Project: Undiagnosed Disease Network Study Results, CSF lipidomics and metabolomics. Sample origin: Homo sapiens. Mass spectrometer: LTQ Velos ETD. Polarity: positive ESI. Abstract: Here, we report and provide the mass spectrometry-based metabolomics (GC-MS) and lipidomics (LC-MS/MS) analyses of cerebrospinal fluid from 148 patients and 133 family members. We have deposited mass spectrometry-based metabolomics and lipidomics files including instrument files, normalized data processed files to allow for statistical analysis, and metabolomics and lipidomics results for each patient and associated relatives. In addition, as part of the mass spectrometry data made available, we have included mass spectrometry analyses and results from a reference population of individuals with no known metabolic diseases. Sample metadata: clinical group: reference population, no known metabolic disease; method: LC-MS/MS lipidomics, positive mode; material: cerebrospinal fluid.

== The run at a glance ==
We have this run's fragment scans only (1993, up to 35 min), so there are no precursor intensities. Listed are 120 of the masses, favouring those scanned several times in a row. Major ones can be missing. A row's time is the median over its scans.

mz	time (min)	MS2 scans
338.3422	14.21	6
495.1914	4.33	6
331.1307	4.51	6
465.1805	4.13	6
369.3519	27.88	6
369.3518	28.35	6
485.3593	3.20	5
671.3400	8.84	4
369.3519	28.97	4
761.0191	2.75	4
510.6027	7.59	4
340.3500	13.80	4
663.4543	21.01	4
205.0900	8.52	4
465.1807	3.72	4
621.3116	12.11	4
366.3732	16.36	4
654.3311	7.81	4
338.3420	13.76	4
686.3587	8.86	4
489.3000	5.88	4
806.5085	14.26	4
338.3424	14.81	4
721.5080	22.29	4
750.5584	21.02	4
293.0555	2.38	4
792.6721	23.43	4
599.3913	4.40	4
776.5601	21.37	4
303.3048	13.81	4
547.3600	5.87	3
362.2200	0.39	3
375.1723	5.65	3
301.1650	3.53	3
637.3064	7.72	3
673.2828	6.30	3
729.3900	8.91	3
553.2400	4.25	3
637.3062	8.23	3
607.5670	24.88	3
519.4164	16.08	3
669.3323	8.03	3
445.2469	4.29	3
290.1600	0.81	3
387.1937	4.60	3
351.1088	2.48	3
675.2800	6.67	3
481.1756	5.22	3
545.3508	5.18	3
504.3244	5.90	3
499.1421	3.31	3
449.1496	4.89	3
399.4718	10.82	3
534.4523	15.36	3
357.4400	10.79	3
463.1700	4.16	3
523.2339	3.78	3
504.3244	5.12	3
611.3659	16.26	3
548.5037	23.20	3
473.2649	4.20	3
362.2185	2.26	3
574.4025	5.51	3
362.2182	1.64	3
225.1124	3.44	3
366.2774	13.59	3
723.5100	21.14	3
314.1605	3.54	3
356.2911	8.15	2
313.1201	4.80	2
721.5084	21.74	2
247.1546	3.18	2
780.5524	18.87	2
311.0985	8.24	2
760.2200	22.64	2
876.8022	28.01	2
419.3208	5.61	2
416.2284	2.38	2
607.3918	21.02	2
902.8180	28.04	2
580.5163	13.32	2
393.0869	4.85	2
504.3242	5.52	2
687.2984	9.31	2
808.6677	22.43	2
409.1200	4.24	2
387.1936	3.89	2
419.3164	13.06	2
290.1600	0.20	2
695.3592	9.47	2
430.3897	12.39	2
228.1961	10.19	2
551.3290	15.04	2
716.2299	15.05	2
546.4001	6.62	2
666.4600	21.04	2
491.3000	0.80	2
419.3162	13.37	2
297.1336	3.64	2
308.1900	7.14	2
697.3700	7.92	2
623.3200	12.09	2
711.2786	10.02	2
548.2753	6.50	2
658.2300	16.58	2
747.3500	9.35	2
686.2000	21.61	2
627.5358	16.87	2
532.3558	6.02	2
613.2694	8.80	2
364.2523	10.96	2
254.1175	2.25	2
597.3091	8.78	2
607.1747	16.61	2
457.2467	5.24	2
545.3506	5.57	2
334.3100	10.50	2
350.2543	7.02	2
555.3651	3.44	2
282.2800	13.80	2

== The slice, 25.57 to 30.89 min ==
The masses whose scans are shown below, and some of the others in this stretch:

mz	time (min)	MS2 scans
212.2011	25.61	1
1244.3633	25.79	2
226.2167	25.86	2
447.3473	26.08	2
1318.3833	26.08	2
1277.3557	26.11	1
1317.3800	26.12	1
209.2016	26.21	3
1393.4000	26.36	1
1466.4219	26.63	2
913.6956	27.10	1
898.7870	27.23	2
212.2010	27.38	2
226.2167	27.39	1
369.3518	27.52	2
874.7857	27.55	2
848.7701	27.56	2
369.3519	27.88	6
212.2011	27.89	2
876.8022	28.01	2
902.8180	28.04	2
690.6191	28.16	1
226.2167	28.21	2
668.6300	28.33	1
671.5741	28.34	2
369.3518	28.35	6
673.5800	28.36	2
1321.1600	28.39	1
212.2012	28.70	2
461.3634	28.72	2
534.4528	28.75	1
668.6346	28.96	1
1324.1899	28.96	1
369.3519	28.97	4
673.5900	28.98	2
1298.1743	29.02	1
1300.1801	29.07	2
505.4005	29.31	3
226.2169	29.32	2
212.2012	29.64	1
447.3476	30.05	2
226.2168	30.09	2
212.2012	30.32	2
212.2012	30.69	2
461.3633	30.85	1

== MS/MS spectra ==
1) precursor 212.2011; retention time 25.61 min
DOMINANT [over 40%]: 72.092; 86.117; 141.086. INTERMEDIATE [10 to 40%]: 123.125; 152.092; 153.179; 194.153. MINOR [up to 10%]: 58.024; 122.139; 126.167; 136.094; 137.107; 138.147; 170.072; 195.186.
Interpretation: Best ion formula, uncertain: C13H26NO+. Much of the strong signal is not assigned to this ion.

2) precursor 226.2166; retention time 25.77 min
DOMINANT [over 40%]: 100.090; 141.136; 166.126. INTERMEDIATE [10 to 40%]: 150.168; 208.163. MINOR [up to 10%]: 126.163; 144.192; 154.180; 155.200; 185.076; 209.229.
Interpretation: Best ion formula, uncertain: C14H28NO+. A better scan would help confirm this. Much of the strong signal is not assigned to this ion.

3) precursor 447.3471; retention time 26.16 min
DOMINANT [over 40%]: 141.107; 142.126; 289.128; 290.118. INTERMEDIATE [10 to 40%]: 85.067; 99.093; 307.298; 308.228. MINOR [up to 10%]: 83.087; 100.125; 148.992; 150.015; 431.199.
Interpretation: Best ion formula, uncertain: C28H47O4+. A better scan would help confirm this. Much of the strong signal is not assigned to this ion.

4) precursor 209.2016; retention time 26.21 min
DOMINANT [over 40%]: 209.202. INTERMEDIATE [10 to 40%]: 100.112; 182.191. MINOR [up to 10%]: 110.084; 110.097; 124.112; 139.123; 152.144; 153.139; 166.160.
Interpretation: C13H25N2+; most likely C13H24N2 as [M+H]+. No structure assigned.
Peaks: 209.202 C13H25N2+ (precursor) | 182.191 C12H24N+ loss of HCN | 166.160 C11H20N+ loss of C2H5N | 153.139 C9H17N2+ loss of C4H8 | 152.144 C10H18N+ loss of C3H7N | 139.123 C8H15N2+ loss of C5H10 | 124.112 C8H14N+ loss of C5H11N | 100.112 C6H14N+ loss of C7H11N

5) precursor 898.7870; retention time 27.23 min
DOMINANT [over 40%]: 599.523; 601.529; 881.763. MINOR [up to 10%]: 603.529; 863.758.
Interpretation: The ion is C57H104NO6+. Class: Glycerolipids.
Peaks: 881.763 C57H101O6+ loss of NH3

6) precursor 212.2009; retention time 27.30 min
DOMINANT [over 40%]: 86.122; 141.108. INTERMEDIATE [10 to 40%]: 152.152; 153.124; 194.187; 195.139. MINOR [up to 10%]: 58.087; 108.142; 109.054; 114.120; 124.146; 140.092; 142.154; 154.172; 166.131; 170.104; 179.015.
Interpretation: Best ion formula, uncertain: C13H26NO+. A better scan would help confirm this. Much of the strong signal is not assigned to this ion.

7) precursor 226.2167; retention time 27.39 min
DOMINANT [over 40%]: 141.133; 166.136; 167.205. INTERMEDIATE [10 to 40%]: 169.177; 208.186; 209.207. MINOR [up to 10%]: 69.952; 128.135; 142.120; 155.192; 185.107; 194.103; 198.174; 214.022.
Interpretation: Best ion formula, uncertain: C14H28NO+. A better scan would help confirm this.

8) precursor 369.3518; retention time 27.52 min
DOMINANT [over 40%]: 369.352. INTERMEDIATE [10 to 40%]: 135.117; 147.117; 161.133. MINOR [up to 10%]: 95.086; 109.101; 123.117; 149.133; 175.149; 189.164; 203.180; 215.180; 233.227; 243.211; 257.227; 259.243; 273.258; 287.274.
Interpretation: The ion is C27H45+.
Peaks: 369.352 C27H45+ (precursor) | 287.274 C21H35+ loss of C6H10 | 273.258 C20H33+ loss of C7H12 | 259.243 C19H31+ loss of C8H14 | 257.227 C19H29+ loss of C8H16 | 243.211 C18H27+ loss of C9H18 | 233.227 C17H29+ loss of C10H16 | 215.180 C16H23+ loss of C11H22 | 203.180 C15H23+ loss of C12H22 | 189.164 C14H21+ loss of C13H24 | 175.149 C13H19+ loss of C14H26 | 161.133 C12H17+ | 149.133 C11H17+ | 147.117 C11H15+ | 135.117 C10H15+ | 123.117 C9H15+ | 109.101 C8H13+ | 95.086 C7H11+

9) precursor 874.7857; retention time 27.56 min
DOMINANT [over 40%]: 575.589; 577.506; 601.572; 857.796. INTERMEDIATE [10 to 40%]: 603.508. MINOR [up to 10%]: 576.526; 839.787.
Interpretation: Best ion formula, uncertain: C55H104NO6+.

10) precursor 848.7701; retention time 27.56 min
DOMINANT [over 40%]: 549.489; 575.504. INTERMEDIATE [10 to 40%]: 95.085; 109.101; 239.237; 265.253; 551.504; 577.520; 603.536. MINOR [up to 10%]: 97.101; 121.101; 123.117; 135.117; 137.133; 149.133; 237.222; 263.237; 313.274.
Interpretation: Lipid: TG 50:2 (C53H98O6, [M+NH4]+).
Peaks: 603.536 C39H71O4+ | 577.520 C37H69O4+ | 575.504 C37H67O4+ | 551.504 C35H67O4+ | 549.489 C35H65O4+ | 313.274 C19H37O3+ | 265.253 C18H33O+ | 263.237 C18H31O+ | 239.237 C16H31O+ | 237.222 C16H29O+ | 149.133 C11H17+ | 137.133 C10H17+ | 135.117 C10H15+ | 123.117 C9H15+ | 121.101 C9H13+ | 109.101 C8H13+ | 97.101 C7H13+ | 95.085 C7H11+

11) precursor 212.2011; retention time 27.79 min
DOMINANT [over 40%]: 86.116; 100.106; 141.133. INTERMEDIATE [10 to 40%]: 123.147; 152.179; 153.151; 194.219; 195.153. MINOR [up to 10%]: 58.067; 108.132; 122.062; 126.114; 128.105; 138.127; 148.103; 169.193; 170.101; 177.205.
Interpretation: Best ion formula, uncertain: C13H26NO+. A better scan would help confirm this. Much of the strong signal is not assigned to this ion.

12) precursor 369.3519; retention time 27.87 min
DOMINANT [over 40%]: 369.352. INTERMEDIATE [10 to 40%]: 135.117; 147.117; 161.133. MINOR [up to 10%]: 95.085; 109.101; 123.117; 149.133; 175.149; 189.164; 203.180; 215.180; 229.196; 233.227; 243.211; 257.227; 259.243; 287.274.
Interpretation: The ion is C27H45+. Class: Steroids and steroid derivatives.
Peaks: 369.352 C27H45+ (precursor) | 287.274 C21H35+ loss of C6H10 | 259.243 C19H31+ loss of C8H14 | 257.227 C19H29+ loss of C8H16 | 243.211 C18H27+ loss of C9H18 | 233.227 C17H29+ loss of C10H16 | 229.196 C17H25+ loss of C10H20 | 215.180 C16H23+ loss of C11H22 | 203.180 C15H23+ loss of C12H22 | 189.164 C14H21+ loss of C13H24 | 175.149 C13H19+ loss of C14H26 | 161.133 C12H17+ | 149.133 C11H17+ | 147.117 C11H15+ | 135.117 C10H15+ | 123.117 C9H15+ | 109.101 C8H13+ | 95.085 C7H11+

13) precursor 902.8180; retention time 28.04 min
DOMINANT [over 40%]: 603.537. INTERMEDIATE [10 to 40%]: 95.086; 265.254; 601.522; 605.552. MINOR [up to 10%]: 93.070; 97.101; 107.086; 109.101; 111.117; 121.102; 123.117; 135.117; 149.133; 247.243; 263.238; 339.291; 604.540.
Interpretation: triacylglycerol; TG 54:3; C57H104O6; [M+NH4]+.
Peaks: 605.552 C39H73O4+ | 603.537 C39H71O4+ | 601.522 C39H69O4+ | 339.291 C21H39O3+ | 265.254 C18H33O+ | 247.243 C18H31+ | 149.133 C11H17+ | 135.117 C10H15+ | 121.102 C9H13+ | 109.101 C8H13+ | 97.101 C7H13+ | 95.086 C7H11+

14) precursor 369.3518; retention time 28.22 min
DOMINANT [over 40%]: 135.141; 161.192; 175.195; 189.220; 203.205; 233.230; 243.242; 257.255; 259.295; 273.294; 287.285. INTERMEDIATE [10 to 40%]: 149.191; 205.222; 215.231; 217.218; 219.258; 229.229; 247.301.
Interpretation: Best ion formula, uncertain: C27H45+. A better scan would help confirm this. Much of the strong signal is not assigned to this ion.

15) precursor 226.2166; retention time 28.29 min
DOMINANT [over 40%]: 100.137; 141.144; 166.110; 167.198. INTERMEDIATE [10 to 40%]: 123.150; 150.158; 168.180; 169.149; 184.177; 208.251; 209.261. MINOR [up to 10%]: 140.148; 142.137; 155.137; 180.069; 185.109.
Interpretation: Best ion formula, uncertain: C14H28NO+. A better scan would help confirm this. Much of the strong signal is not assigned to this ion.

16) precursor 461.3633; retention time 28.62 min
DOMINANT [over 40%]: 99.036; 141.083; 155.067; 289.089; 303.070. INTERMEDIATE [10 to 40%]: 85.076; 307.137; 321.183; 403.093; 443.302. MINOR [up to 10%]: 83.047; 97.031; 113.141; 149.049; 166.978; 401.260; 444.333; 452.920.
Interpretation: Best ion formula, uncertain: C29H49O4+. This ion alone may not settle the call. Much of the strong signal is not assigned to this ion.

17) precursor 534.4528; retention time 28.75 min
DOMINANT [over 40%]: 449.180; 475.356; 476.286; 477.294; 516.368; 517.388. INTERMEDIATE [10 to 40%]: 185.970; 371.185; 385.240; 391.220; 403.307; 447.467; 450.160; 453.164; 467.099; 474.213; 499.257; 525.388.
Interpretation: Best ion formula, uncertain: C33H60NO4+. A better scan would help confirm this. Much of the strong signal is not assigned to this ion.

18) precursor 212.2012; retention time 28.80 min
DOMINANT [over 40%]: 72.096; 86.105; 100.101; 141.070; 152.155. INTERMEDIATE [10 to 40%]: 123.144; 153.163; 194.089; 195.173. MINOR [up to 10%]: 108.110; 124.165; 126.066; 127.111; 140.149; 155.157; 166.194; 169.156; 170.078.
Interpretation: Best ion formula, uncertain: C13H26NO+. Much of the strong signal is not assigned to this ion.

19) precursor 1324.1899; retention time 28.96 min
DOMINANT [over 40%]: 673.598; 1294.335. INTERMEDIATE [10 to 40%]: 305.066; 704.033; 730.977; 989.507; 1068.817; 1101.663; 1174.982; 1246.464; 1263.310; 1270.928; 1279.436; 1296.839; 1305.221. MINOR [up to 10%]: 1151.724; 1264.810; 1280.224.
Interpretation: Best ion formula, uncertain: C90H156NaO4+. This ion alone may not settle the call.

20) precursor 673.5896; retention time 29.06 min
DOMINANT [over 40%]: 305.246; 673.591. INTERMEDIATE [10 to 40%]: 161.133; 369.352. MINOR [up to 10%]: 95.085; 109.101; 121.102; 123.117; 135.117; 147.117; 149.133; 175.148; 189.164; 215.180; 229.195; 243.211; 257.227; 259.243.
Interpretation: C45H78NaO2+; most likely C45H78O2 as [M+Na]+. No structure assigned. Class: Steroids and steroid derivatives.
Peaks: 673.591 C45H78NaO2+ (precursor) | 369.352 C27H45+ | 305.246 C18H34NaO2+ | 175.148 C13H19+ | 161.133 C12H17+ | 149.133 C11H17+ | 147.117 C11H15+ | 135.117 C10H15+ | 109.101 C8H13+ | 95.085 C7H11+

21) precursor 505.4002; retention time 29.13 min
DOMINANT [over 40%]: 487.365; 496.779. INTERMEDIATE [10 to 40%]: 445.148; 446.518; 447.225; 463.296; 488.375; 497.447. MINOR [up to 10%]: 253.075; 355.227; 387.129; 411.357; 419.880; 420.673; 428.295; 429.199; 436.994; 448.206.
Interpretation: Best ion formula, uncertain: C30H53N2O4+.

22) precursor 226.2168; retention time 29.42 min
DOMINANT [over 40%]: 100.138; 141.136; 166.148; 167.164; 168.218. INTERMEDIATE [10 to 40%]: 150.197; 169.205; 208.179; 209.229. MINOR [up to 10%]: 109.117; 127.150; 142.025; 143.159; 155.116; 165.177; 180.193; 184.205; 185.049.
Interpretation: Best ion formula, uncertain: C14H28NO+. A better scan would help confirm this. Much of the strong signal is not assigned to this ion.

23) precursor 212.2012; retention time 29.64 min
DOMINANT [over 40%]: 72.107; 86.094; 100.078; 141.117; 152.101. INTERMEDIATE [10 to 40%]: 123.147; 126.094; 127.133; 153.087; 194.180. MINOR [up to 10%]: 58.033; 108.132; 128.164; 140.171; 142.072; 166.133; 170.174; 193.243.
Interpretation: Best ion formula, uncertain: C13H26NO+. A better scan would help confirm this. Much of the strong signal is not assigned to this ion.

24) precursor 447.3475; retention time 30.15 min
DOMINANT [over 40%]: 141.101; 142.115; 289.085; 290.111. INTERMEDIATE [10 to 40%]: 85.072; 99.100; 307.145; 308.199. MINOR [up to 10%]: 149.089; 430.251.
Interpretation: Best ion formula, uncertain: C28H47O4+. A better scan would help confirm this. Much of the strong signal is not assigned to this ion.

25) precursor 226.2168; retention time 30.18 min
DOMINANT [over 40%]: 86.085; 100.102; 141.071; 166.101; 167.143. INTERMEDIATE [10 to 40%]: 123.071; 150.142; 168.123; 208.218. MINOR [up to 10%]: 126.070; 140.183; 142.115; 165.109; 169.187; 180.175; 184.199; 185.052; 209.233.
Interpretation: Best ion formula, uncertain: C14H28NO+. A better scan would help confirm this. Much of the strong signal is not assigned to this ion.

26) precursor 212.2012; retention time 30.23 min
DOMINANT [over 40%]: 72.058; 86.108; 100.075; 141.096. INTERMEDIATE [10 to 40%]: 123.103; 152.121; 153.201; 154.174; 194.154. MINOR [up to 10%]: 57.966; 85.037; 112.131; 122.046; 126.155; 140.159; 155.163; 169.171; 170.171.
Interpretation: Best ion formula, uncertain: C13H26NO+. A better scan would help confirm this.

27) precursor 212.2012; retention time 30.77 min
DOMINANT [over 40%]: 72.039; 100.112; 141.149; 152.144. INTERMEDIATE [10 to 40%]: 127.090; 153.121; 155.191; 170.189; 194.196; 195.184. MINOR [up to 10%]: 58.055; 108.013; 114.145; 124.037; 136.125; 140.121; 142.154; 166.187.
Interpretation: Best ion formula, uncertain: C13H26NO+.

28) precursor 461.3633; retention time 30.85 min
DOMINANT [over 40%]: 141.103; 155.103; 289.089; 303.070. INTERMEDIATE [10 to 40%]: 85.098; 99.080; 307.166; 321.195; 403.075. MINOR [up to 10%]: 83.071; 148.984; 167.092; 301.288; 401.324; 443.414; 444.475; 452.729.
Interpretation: Best ion formula, uncertain: C29H49O4+. This ion alone may not settle the call. Much of the strong signal is not assigned to this ion.

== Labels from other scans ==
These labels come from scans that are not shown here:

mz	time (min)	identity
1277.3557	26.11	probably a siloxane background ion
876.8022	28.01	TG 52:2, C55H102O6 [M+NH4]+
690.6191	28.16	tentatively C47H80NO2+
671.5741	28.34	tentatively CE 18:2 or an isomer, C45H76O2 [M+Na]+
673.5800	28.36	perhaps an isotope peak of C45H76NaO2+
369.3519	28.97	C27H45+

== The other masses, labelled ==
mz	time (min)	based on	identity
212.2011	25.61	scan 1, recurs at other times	tentatively C13H26NO+ (the spectrum may be mixed) (perhaps background, or a peak's tail)
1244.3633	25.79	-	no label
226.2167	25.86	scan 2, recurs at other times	tentatively C14H28NO+ (the spectrum may be mixed) (perhaps background, or a peak's tail)
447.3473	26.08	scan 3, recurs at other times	tentatively C28H47O4+ (the spectrum may be mixed) (perhaps background, or a peak's tail)
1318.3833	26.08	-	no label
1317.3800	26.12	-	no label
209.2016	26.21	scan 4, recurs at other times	probably C13H24N2 [M+H]+ (perhaps background, or a peak's tail)
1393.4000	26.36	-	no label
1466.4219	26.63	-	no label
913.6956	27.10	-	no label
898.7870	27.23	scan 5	C57H104NO6+
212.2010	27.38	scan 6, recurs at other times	tentatively C13H26NO+ (the spectrum may be mixed) (perhaps background, or a peak's tail)
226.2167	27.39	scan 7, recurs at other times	tentatively C14H28NO+ (perhaps background, or a peak's tail)
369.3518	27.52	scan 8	C27H45+
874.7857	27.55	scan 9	tentatively C55H104NO6+
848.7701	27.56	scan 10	TG 50:2, C53H98O6 [M+NH4]+
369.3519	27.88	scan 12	C27H45+
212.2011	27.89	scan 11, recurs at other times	tentatively C13H26NO+ (the spectrum may be mixed) (perhaps background, or a peak's tail)
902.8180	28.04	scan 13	TG 54:3, C57H104O6 [M+NH4]+
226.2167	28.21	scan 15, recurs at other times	tentatively C14H28NO+ (the spectrum may be mixed) (perhaps background, or a peak's tail)
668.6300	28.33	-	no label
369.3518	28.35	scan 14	tentatively C27H45+ (the spectrum may be mixed)
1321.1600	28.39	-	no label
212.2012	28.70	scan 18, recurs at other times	tentatively C13H26NO+ (the spectrum may be mixed) (perhaps background, or a peak's tail)
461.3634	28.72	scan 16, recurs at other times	tentatively C29H49O4+ (the spectrum may be mixed) (perhaps background, or a peak's tail)
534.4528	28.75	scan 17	tentatively C33H60NO4+ (the spectrum may be mixed)
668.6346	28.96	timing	probably [M+NH4]+ of the molecule that gives 673.5900 (C45H78O2)
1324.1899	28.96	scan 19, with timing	probably [2M+Na]+ of the molecule that gives 673.5900 (C45H78O2)
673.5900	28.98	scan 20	probably C45H78O2 [M+Na]+
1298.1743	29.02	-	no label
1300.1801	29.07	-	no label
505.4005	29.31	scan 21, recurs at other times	tentatively C30H53N2O4+ (perhaps background, or a peak's tail)
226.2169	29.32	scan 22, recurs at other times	tentatively C14H28NO+ (the spectrum may be mixed) (perhaps background, or a peak's tail)
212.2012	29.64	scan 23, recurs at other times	tentatively C13H26NO+ (the spectrum may be mixed) (perhaps background, or a peak's tail)
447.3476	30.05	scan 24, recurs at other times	tentatively C28H47O4+ (the spectrum may be mixed) (perhaps background, or a peak's tail)
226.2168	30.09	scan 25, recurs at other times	tentatively C14H28NO+ (the spectrum may be mixed) (perhaps background, or a peak's tail)
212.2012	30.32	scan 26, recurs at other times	tentatively C13H26NO+ (perhaps background, or a peak's tail)
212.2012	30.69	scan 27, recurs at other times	tentatively C13H26NO+ (perhaps background, or a peak's tail)
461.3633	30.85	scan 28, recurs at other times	tentatively C29H49O4+ (the spectrum may be mixed) (perhaps background, or a peak's tail)

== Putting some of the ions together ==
- At 28.98 min, 3 masses probably come from one molecule, C45H78O2: 673.5900 [M+Na]+, 668.6346 [M+NH4]+ and 1324.1899 [2M+Na]+.